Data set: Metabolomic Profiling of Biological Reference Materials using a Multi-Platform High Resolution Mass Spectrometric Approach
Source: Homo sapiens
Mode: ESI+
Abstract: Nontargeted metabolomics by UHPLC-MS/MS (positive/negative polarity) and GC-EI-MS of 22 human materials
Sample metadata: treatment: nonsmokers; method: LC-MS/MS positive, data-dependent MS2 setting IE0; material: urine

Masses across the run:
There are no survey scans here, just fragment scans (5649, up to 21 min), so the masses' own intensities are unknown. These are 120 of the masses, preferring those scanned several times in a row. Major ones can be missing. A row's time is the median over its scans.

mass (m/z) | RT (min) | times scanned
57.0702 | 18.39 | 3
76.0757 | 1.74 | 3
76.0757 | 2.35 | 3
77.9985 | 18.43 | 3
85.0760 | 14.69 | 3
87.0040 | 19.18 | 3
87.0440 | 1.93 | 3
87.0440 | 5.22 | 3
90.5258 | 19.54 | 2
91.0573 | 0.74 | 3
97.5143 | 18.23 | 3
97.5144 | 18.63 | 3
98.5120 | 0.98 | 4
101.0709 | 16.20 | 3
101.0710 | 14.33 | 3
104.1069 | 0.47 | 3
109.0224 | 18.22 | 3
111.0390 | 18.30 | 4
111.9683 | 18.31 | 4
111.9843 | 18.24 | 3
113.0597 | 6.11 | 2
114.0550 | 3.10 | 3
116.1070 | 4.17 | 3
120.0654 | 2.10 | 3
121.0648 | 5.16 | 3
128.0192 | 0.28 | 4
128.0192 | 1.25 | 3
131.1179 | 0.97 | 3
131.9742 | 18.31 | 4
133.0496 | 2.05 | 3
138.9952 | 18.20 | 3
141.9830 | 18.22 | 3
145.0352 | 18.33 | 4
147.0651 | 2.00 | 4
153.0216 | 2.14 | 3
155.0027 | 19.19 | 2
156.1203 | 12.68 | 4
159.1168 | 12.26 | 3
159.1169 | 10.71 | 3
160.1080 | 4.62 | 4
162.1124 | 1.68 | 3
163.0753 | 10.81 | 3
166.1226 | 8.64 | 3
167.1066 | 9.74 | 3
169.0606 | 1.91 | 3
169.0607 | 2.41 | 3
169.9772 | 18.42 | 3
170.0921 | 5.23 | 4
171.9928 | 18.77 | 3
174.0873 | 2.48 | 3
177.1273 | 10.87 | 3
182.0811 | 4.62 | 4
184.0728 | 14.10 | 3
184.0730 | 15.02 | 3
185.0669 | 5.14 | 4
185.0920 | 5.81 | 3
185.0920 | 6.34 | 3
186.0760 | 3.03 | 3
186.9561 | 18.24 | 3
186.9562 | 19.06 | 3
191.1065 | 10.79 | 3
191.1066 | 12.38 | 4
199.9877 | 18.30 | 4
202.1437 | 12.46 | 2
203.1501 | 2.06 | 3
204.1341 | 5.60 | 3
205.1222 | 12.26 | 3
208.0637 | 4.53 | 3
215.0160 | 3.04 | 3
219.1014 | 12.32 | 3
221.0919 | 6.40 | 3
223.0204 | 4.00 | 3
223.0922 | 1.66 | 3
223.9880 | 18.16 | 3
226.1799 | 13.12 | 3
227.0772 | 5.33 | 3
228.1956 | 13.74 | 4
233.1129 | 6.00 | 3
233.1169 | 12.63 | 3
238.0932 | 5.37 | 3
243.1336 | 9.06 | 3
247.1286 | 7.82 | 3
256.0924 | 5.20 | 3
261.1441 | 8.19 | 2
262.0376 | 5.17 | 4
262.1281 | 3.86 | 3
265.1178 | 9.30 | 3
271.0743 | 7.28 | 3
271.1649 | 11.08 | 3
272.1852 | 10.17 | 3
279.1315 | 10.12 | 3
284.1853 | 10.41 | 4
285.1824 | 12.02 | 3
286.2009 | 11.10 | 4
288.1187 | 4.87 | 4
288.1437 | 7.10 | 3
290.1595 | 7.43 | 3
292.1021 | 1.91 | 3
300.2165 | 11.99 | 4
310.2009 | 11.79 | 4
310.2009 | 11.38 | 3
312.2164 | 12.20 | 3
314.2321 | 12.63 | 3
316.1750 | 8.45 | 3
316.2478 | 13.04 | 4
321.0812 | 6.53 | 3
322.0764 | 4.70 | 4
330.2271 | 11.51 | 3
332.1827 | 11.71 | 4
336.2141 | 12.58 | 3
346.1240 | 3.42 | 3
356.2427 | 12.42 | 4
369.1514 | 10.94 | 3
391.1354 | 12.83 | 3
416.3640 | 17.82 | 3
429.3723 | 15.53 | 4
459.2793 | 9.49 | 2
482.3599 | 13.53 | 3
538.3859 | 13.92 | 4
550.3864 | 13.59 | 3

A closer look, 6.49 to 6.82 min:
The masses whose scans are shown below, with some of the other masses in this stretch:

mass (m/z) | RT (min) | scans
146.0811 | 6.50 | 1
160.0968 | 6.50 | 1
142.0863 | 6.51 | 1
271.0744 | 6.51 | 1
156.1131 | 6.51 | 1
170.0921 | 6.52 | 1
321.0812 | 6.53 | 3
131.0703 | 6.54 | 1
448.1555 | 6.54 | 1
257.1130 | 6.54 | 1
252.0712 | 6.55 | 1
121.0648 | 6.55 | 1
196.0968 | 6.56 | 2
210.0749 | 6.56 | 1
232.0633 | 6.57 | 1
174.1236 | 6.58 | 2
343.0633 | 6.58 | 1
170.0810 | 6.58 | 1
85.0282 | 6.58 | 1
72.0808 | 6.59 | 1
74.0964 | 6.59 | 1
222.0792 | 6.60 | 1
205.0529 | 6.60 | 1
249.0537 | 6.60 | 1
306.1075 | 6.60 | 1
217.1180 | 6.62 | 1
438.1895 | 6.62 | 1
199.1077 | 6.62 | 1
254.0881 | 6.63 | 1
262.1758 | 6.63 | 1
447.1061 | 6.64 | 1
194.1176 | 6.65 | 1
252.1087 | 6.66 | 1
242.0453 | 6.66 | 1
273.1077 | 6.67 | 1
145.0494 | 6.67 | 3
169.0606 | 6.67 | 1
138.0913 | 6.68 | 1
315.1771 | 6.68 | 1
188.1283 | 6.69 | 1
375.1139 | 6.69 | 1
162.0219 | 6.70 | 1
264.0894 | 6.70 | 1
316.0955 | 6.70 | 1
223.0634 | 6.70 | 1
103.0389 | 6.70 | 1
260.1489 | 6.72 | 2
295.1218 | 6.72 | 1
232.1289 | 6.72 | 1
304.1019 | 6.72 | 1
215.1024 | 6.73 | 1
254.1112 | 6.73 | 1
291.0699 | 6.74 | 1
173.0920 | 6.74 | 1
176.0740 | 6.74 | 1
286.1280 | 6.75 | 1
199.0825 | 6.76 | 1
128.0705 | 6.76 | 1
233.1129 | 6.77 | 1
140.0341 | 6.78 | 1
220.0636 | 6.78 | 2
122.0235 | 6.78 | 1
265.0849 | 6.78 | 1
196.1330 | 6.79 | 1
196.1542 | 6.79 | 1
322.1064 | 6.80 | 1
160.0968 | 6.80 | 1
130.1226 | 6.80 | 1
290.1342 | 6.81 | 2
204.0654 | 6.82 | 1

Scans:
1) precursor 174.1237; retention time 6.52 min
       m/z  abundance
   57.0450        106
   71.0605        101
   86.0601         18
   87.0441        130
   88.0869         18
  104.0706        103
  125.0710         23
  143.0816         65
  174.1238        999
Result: C7H16N3O2+; most likely C7H15N3O2 as [M+H]+. No structure assigned. Class: Carboxylic acids and derivatives.
Peaks:
174.1238 = precursor
143.0816 = C6H11N2O2+ loss of CH5N
125.0710 = C6H9N2O+
104.0706 = C4H10NO2+ loss of C3H6N2
88.0869 = C3H10N3+ loss of C4H6O2
87.0441 = C4H7O2+ loss of C3H9N3
86.0601 = C4H8NO+ loss of C3H8N2O
71.0605 = C3H7N2+
57.0450 = C2H5N2+
Chance of each structure for C7H15N3O2 [M+H]+:
21% CN=C(NC)NCCCC(=O)O (in silico)
79% something else

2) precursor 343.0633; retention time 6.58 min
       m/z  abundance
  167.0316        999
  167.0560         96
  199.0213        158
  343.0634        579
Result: C12H16NaO10+; most likely C12H16O10 as [M+Na]+. No structure assigned.
Peaks:
343.0634 = precursor
199.0213 = C6H8NaO6+
167.0560 = C5H11O6+
167.0316 = C6H8NaO4+

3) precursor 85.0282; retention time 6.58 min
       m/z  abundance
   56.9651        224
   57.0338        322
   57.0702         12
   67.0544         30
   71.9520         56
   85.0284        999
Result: C4H5O2+; most likely C4H4O2 as [M+H]+. No structure assigned.
Peaks:
85.0284 = precursor
57.0338 = C3H5O+ loss of CO

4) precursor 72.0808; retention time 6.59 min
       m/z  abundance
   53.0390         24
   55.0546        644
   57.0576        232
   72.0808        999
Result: Ion formula C4H10N+; adduct and structure open. May be an in-source fragment.
Peaks:
72.0808 = precursor
55.0546 = C4H7+ loss of NH3

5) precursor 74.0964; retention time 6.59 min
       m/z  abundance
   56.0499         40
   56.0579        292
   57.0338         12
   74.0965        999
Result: Ion formula C4H12N+; adduct and structure open.

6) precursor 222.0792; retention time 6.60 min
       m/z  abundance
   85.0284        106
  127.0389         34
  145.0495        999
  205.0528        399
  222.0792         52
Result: Ion formula C8H16NO4S+; adduct and structure open.
Peaks:
222.0792 = precursor
205.0528 = C8H13O4S+ loss of NH3
145.0495 = C6H9O4+ loss of C2H7NS
85.0284 = C4H5O2+

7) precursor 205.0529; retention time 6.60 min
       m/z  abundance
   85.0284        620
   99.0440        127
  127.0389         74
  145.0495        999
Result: Ion formula C8H13O4S+; adduct and structure open. Another ion of the same compound would help confirm this.
Peaks:
145.0495 = C6H9O4+ loss of C2H4S
127.0389 = C6H7O3+ loss of C2H6OS
99.0440 = C5H7O2+
85.0284 = C4H5O2+

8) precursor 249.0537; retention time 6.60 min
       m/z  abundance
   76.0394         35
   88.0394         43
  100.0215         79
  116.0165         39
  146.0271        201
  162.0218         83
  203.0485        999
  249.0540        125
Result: C8H13N2O5S+; most likely C8H12N2O5S as [M+H]+. No structure assigned.
Peaks:
249.0540 = precursor
203.0485 = C7H11N2O3S+ loss of CH2O2
162.0218 = C5H8NO3S+ loss of C3H5NO2
146.0271 = C5H8NO2S+
100.0215 = C4H6NS+
88.0394 = C3H6NO2+
Chance of each structure for C8H12N2O5S [M+H]+:
17% CC1(C(=O)O)NC(C(=O)NCC(=O)O)CS1 (in silico)
3% O=C(O)CNC(=O)C1CSCC(C(=O)O)N1 (in silico)
80% something else

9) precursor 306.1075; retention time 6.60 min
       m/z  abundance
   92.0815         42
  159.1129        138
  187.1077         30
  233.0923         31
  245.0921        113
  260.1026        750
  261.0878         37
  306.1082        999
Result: Losses from the precursor: CH2O2 to 260.1026. Candidate ion formulas, none certain: C14H16N3O5+ 0.61; C10H22NNaO6P+ 0.09. Top candidate: [M+H]+ of C14H15N3O5. Assuming C14H16N3O5+: peaks explained: 261.0878 C13H13N2O4+, 260.1026 C13H14N3O3+, 245.0921 C13H13N2O3+, 233.0923 C12H13N2O3+. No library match.

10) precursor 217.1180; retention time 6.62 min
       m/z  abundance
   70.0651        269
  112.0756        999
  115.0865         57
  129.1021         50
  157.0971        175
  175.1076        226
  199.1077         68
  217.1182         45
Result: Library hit: 2,5-Bis(acetylamino)pentanoic acid; C9H16N2O4; [M+H]+; C(CCNC(C)=O)C(NC(C)=O)C(=O)O.
Peaks:
217.1182 = precursor
199.1077 = C9H15N2O3+ loss of H2O
175.1076 = C7H15N2O3+ loss of C2H2O
157.0971 = C7H13N2O2+ loss of C2H4O2
129.1021 = C6H13N2O+ loss of C3H4O3
115.0865 = C5H11N2O+
112.0756 = C6H10NO+
70.0651 = C4H8N+

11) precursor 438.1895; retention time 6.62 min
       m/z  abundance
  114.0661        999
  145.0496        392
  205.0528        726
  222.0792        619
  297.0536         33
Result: Small ions: 145.0496 C6H9O4+, 114.0661 C4H8N3O+. Formula: undetermined. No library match.

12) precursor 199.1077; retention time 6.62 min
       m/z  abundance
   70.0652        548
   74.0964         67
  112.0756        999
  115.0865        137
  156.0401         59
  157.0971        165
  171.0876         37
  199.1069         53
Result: Elutes with scan 10, and together they fit one molecule, C9H16N2O4, as [M+H]+ there and [M+H-H2O]+ here. So this ion is probably C9H15N2O3+.
Peaks:
199.1069 = precursor
157.0971 = C7H13N2O2+ loss of C2H2O
115.0865 = C5H11N2O+ loss of C4H4O2
112.0756 = C6H10NO+ loss of C3H5NO2
70.0652 = C4H8N+

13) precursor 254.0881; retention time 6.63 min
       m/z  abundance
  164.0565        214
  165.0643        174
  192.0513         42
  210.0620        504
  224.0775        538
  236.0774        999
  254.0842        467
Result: C9H12N5O4+; most likely C9H11N5O4 as [M+H]+. No structure assigned. Class: Pteridines and derivatives.
Peaks:
236.0774 = C9H10N5O3+ loss of H2O
224.0775 = C8H10N5O3+ loss of CH2O
210.0620 = C7H8N5O3+ loss of C2H4O
192.0513 = C7H6N5O2+ loss of C2H6O2
165.0643 = C6H7N5O+•
164.0565 = C6H6N5O+ loss of C3H6O3
Chance of each structure for C9H11N5O4 [M+H]+:
36% Hydroxysepiapterin, Nc1nc(=O)c2c([nH]1)NCC(C(=O)C(O)CO)=N2
3% 2-amino-6-(1,1,2-trihydroxypropyl)-3H-pteridin-4-one, CC(O)C(O)(O)c1cnc2nc(N)[nH]c(=O)c2n1
61% something else

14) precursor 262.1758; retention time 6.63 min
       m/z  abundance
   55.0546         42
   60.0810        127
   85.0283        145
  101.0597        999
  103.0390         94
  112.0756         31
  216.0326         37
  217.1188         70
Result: Candidate ion formulas, none certain: C11H24N3O4+ 0.83. Assuming C11H24N3O4+: assigned product ions: 217.1188 C9H17N2O4+, 103.0390 C4H7O3+, 101.0597 C5H9O2+, 85.0283 C4H5O2+, 60.0810 C3H10N+, 55.0546 C4H7+. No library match.

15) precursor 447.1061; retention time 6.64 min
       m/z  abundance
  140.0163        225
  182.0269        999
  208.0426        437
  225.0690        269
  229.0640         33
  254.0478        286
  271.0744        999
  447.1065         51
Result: C17H23N2O10S+; most likely C17H22N2O10S as [M+H]+. No structure assigned.
Peaks:
447.1065 = precursor
271.0744 = C11H15N2O4S+
254.0478 = C11H12NO4S+
225.0690 = C10H13N2O2S+
208.0426 = C10H10NO2S+
182.0269 = C8H8NO2S+
140.0163 = C6H6NOS+
Chance of each structure for C17H22N2O10S [M+H]+:
9% CC(=O)Nc1ccc(OC2OC(C(=O)O)C(O)C(O)C2O)c(SCC(N)C(=O)O)c1 (in silico)
3% CC(=O)Nc1ccc(O)c(SCC(N)C(=O)OC2OC(C(=O)O)C(O)C(O)C2O)c1 (in silico)
88% something else

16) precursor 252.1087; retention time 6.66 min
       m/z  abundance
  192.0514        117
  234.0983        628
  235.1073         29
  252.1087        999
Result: Best ion formula, uncertain: C10H14N5O3+.
Peaks:
252.1087 = precursor
234.0983 = C10H12N5O2+ loss of H2O
192.0514 = C7H6N5O2+ loss of C3H8O
Chance of each structure for C10H13N5O3 [M+H]+:
13% CCC(O)c1nc2c(=O)[nH]c(N)nc2n(C)c1=O
4% 2-amino-6-[(1S,2R)-1,2-dihydroxybutyl]-3H-pteridin-4-one, CCC(O)C(O)c1cnc2nc(N)[nH]c(=O)c2n1
3% O=C(O)CCCCNc1nc2nc[nH]c2c(=O)[nH]1 (in silico)
80% something else

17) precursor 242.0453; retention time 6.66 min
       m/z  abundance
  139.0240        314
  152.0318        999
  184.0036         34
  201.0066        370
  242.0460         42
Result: C8H13NNaO4S+; most likely C8H13NO4S as [M+Na]+. No structure assigned.
Peaks:
242.0460 = precursor
152.0318 = C5H7NNaO3+ loss of C3H6OS
Chance of each structure for C8H13NO4S [M+Na]+:
12% N-acetylalliin, C=CCS(=O)CC(NC(C)=O)C(=O)O
88% something else

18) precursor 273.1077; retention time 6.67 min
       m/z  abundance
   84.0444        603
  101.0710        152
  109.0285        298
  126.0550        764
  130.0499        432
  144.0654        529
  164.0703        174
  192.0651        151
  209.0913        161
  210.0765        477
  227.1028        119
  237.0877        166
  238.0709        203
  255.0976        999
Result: C11H17N2O6+; most likely C11H16N2O6 as [M+H]+. No structure assigned.
Peaks:
255.0976 = C11H15N2O5+ loss of H2O
238.0709 = C11H12NO5+ loss of H2O + NH3
237.0877 = C11H13N2O4+ loss of 2 H2O
227.1028 = C10H15N2O4+ loss of CH2O2
210.0765 = C10H12NO4+ loss of CH5NO2
209.0913 = C10H13N2O3+ loss of CH2O2 + H2O
192.0651 = C10H10NO3+
164.0703 = C9H10NO2+
144.0654 = C6H10NO3+
130.0499 = C5H8NO3+
126.0550 = C6H8NO2+
109.0285 = C6H5O2+
101.0710 = C4H9N2O+
84.0444 = C4H6NO+

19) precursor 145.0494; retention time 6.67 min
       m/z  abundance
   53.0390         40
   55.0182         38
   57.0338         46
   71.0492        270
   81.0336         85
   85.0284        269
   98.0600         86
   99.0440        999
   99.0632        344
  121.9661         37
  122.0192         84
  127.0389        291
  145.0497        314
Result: Ion formula C6H9O4+; adduct and structure open.
Peaks:
145.0497 = precursor
127.0389 = C6H7O3+ loss of H2O
99.0440 = C5H7O2+ loss of CH2O2
85.0284 = C4H5O2+ loss of C2H4O2
81.0336 = C5H5O+ loss of CH2O2 + H2O
71.0492 = C4H7O+ loss of C2H2O3
57.0338 = C3H5O+ loss of C3H4O3
53.0390 = C4H5+ loss of C2H4O4

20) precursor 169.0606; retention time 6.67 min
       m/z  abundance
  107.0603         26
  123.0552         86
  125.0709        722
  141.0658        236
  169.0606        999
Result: C7H9N2O3+; most likely C7H8N2O3 as [M+H]+. No structure assigned.
Peaks:
169.0606 = precursor
141.0658 = C6H9N2O2+ loss of CO
125.0709 = C6H9N2O+ loss of CO2
123.0552 = C6H7N2O+ loss of CH2O2

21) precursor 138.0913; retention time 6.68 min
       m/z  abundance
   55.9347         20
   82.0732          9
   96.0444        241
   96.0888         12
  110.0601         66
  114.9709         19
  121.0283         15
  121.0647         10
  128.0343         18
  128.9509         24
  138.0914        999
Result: C8H12NO+; most likely C8H11NO as [M+H]+. No structure assigned.
Peaks:
138.0914 = precursor
121.0647 = C8H9O+ loss of NH3
110.0601 = C6H8NO+ loss of C2H4
96.0444 = C5H6NO+ loss of C3H6

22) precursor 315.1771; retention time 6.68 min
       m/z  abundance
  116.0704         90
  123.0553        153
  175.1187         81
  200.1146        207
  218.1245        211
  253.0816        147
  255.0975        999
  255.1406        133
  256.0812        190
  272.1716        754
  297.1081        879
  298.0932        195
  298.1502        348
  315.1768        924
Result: Best ion formula, uncertain: C12H23N6O4+.

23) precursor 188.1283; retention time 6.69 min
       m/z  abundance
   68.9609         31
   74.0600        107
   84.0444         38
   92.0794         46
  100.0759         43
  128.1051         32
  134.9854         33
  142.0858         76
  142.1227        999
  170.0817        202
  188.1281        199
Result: Tentatively CC(O)C(NC1CCCC1)C(=O)O (C9H17NO3, [M+H]+). Class: Carboxylic acids and derivatives.
Peaks:
188.1281 = precursor
142.1227 = C8H16NO+ loss of CH2O2
142.0858 = C7H12NO2+ loss of C2H6O
100.0759 = C5H10NO+ loss of C4H8O2
74.0600 = C3H8NO+
Chance of each structure for C9H17NO3 [M+H]+:
61% CC(O)C(NC1CCCC1)C(=O)O
8% 3-methyl-2-(2-oxopropylamino)pentanoic acid, CCC(C)C(NCC(C)=O)C(=O)O
3% 4-methyl-2-(2-oxopropylamino)pentanoic acid, CC(=O)CNC(CC(C)C)C(=O)O
28% something else

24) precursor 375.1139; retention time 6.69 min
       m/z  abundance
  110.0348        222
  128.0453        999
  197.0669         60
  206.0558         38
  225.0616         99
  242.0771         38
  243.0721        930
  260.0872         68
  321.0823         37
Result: Likely Nc1c(C(=O)NC(CC(=O)O)C(=O)O)ncn1C1OC(CO)C(O)C1O (C13H18N4O9, [M+H]+).
Peaks:
260.0872 = C9H14N3O6+
243.0721 = C8H11N4O5+ (piece *n1cnc(C(=O)NC(CC(=O)O)C(=O)O)c1N)
225.0616 = C8H9N4O4+
197.0669 = C7H9N4O3+
128.0453 = C4H6N3O2+
110.0348 = C4H4N3O+
Chance of each structure for C13H18N4O9 [M+H]+:
74% Nc1c(C(=O)NC(CC(=O)O)C(=O)O)ncn1C1OC(CO)C(O)C1O
26% something else

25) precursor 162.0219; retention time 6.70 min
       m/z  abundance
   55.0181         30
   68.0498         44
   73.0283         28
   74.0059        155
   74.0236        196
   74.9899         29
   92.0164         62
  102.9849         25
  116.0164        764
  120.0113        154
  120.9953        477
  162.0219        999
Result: Ion formula C5H8NO3S+; adduct and structure open.
Peaks:
162.0219 = precursor
120.9953 = C3H5O3S+ loss of C2H3N
120.0113 = C3H6NO2S+ loss of C2H2O
116.0164 = C4H6NOS+ loss of CH2O2
92.0164 = C2H6NOS+ loss of C3H2O2
74.0236 = C2H4NO2+ loss of C3H4OS
74.0059 = C2H4NS+ loss of C3H4O3
68.0498 = C4H6N+ loss of CH2O3S

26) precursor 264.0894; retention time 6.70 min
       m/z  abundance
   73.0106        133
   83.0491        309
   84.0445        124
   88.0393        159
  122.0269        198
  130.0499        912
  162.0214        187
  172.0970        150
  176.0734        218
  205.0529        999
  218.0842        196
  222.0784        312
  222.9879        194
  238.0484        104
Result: C10H18NO5S+; most likely C10H17NO5S as [M+H]+. No structure assigned.
Peaks:
222.0784 = C8H16NO4S+ loss of C2H2O
218.0842 = C9H16NO3S+ loss of CH2O2
205.0529 = C8H13O4S+ loss of C2H5NO
176.0734 = C7H14NO2S+ loss of C3H4O3
172.0970 = C8H14NO3+ loss of C2H4O2S
162.0214 = C5H8NO3S+
130.0499 = C5H8NO3+
122.0269 = C3H8NO2S+
88.0393 = C3H6NO2+
84.0445 = C4H6NO+
83.0491 = C5H7O+
73.0106 = C3H5S+

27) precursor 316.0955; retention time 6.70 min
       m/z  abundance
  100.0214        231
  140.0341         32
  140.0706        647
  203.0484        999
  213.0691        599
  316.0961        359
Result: C12H18N3O5S+; most likely C12H17N3O5S as [M+H]+. No structure assigned.
Peaks:
316.0961 = precursor
213.0691 = C9H13N2O2S+
203.0484 = C7H11N2O3S+
140.0706 = C7H10NO2+
100.0214 = C4H6NS+

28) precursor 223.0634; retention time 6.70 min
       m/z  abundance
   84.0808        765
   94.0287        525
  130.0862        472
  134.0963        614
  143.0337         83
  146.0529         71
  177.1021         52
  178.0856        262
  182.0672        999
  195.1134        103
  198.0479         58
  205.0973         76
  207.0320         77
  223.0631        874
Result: Likely siloxane background ion. This scan alone may not settle the call.

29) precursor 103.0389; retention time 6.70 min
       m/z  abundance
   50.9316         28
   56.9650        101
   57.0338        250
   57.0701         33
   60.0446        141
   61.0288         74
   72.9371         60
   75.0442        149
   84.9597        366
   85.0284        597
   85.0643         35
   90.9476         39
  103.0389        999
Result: C4H7O3+; most likely C4H6O3 as [M+H]+. No structure assigned.
Peaks:
103.0389 = precursor
85.0284 = C4H5O2+ loss of H2O
75.0442 = C3H7O2+ loss of CO
61.0288 = C2H5O2+ loss of C2H2O
57.0338 = C3H5O+ loss of CH2O2
Chance of each structure for C4H6O3 [M+H]+:
9% Acetoacetic acid, CC(=O)CC(=O)O
6% O=C1CC(O)CO1
5% 3,4-dihydroxybut-3-en-2-one, CC(=O)C(O)=CO
80% something else

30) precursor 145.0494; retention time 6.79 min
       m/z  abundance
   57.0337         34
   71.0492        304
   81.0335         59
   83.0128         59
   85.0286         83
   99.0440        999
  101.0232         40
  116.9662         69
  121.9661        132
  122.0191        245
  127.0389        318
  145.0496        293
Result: Ion formula C6H9O4+; adduct and structure open.
Peaks:
145.0496 = precursor
127.0389 = C6H7O3+ loss of H2O
101.0232 = C4H5O3+ loss of C2H4O
99.0440 = C5H7O2+ loss of CH2O2
85.0286 = C4H5O2+ loss of C2H4O2
83.0128 = C4H3O2+ loss of C2H6O2
81.0335 = C5H5O+ loss of CH2O2 + H2O
71.0492 = C4H7O+ loss of C2H2O3

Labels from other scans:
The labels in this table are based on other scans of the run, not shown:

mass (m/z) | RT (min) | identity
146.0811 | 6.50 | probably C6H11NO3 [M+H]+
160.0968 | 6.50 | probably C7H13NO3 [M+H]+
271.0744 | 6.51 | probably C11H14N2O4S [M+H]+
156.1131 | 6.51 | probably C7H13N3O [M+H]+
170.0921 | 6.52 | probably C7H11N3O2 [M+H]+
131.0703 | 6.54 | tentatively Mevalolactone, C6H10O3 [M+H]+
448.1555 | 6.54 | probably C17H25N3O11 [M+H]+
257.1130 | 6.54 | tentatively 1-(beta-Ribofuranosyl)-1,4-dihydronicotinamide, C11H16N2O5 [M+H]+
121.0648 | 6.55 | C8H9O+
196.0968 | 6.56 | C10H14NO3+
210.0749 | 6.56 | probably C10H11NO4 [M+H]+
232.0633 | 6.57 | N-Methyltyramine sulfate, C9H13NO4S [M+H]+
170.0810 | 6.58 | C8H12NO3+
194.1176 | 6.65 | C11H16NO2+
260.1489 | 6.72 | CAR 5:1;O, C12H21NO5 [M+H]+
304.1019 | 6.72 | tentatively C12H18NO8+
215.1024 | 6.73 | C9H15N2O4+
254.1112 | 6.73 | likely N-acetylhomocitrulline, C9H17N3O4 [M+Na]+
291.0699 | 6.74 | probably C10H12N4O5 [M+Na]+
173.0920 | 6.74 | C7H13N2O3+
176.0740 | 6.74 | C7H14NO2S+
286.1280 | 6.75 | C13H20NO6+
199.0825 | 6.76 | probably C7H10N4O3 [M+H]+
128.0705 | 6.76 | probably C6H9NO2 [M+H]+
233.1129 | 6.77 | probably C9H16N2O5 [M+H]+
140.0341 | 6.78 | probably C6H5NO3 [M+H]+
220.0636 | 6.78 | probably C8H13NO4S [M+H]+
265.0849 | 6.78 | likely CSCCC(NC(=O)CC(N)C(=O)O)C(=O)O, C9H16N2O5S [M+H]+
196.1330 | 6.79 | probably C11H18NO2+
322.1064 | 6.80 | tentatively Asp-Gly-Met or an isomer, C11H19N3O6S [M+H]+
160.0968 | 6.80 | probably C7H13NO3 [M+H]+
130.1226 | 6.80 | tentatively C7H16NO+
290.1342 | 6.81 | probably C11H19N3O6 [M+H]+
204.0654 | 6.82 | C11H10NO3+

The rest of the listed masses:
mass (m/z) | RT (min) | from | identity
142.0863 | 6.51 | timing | probably [M+H-H2O]+ of the molecule that gives 160.0968 (C7H13NO3)
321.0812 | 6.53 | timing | probably [M+H]+ of the molecule that gives 343.0633 (C12H16O10)
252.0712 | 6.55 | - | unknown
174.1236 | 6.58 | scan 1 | probably C7H15N3O2 [M+H]+
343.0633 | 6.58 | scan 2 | probably C12H16O10 [M+Na]+
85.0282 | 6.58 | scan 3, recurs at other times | probably C4H4O2 [M+H]+ (perhaps background, or a peak's tail)
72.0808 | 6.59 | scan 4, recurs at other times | C4H10N+ (perhaps background, or a peak's tail)
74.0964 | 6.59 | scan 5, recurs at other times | probably C4H12N+ (perhaps background, or a peak's tail)
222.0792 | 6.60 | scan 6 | C8H16NO4S+
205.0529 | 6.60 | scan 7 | probably C8H13O4S+
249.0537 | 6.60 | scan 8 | probably C8H12N2O5S [M+H]+
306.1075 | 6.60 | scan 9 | unknown
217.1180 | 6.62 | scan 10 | putatively 2,5-Bis(acetylamino)pentanoic acid, C9H16N2O4 [M+H]+
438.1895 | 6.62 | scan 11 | unknown
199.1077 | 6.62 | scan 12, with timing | probably [M+H-H2O]+ of the molecule that gives 217.1180 (putatively 2,5-Bis(acetylamino)pentanoic acid)
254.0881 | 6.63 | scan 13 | probably C9H11N5O4 [M+H]+
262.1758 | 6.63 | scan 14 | unknown
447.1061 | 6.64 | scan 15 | probably C17H22N2O10S [M+H]+
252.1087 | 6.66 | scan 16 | tentatively C10H14N5O3+
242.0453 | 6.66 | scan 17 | probably C8H13NO4S [M+Na]+
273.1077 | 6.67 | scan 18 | probably C11H16N2O6 [M+H]+
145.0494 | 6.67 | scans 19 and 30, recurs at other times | C6H9O4+ (perhaps background, or a peak's tail)
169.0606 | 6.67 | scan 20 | probably C7H8N2O3 [M+H]+
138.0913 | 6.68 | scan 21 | probably C8H11NO [M+H]+
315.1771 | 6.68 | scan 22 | tentatively C12H23N6O4+
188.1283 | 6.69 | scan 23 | tentatively CC(O)C(NC1CCCC1)C(=O)O, C9H17NO3 [M+H]+
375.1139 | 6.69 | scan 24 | likely Nc1c(C(=O)NC(CC(=O)O)C(=O)O)ncn1C1OC(CO)C(O)C1O, C13H18N4O9 [M+H]+
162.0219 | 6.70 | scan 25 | C5H8NO3S+
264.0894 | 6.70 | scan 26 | probably C10H17NO5S [M+H]+
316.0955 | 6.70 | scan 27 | probably C12H17N3O5S [M+H]+
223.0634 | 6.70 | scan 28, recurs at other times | probably a siloxane background ion (perhaps background, or a peak's tail)
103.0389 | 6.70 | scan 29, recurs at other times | probably C4H6O3 [M+H]+ (perhaps background, or a peak's tail)
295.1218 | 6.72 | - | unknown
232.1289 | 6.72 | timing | probably [M+H]+ of the molecule that gives 254.1112 (likely N-acetylhomocitrulline)
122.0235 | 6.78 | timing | probably [M+H-H2O]+ of the molecule that gives 140.0341 (C6H5NO3)
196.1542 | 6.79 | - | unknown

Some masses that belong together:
- At 6.50 min, 2 masses probably come from one molecule, C7H13NO3: 160.0968 [M+H]+ and 142.0863 [M+H-H2O]+.
- At 6.58 min, 2 masses probably come from one molecule, C12H16O10: 343.0633 [M+Na]+ and 321.0812 [M+H]+.
- At 6.62 min, 2 masses probably come from one molecule, putatively 2,5-Bis(acetylamino)pentanoic acid (C9H16N2O4): 217.1180 [M+H]+ and 199.1077 [M+H-H2O]+.
- At 6.73 min, 2 masses probably come from one molecule, likely N-acetylhomocitrulline (C9H17N3O4): 254.1112 [M+Na]+ and 232.1289 [M+H]+.
- At 6.78 min, 2 masses probably come from one molecule, C6H5NO3: 140.0341 [M+H]+ and 122.0235 [M+H-H2O]+.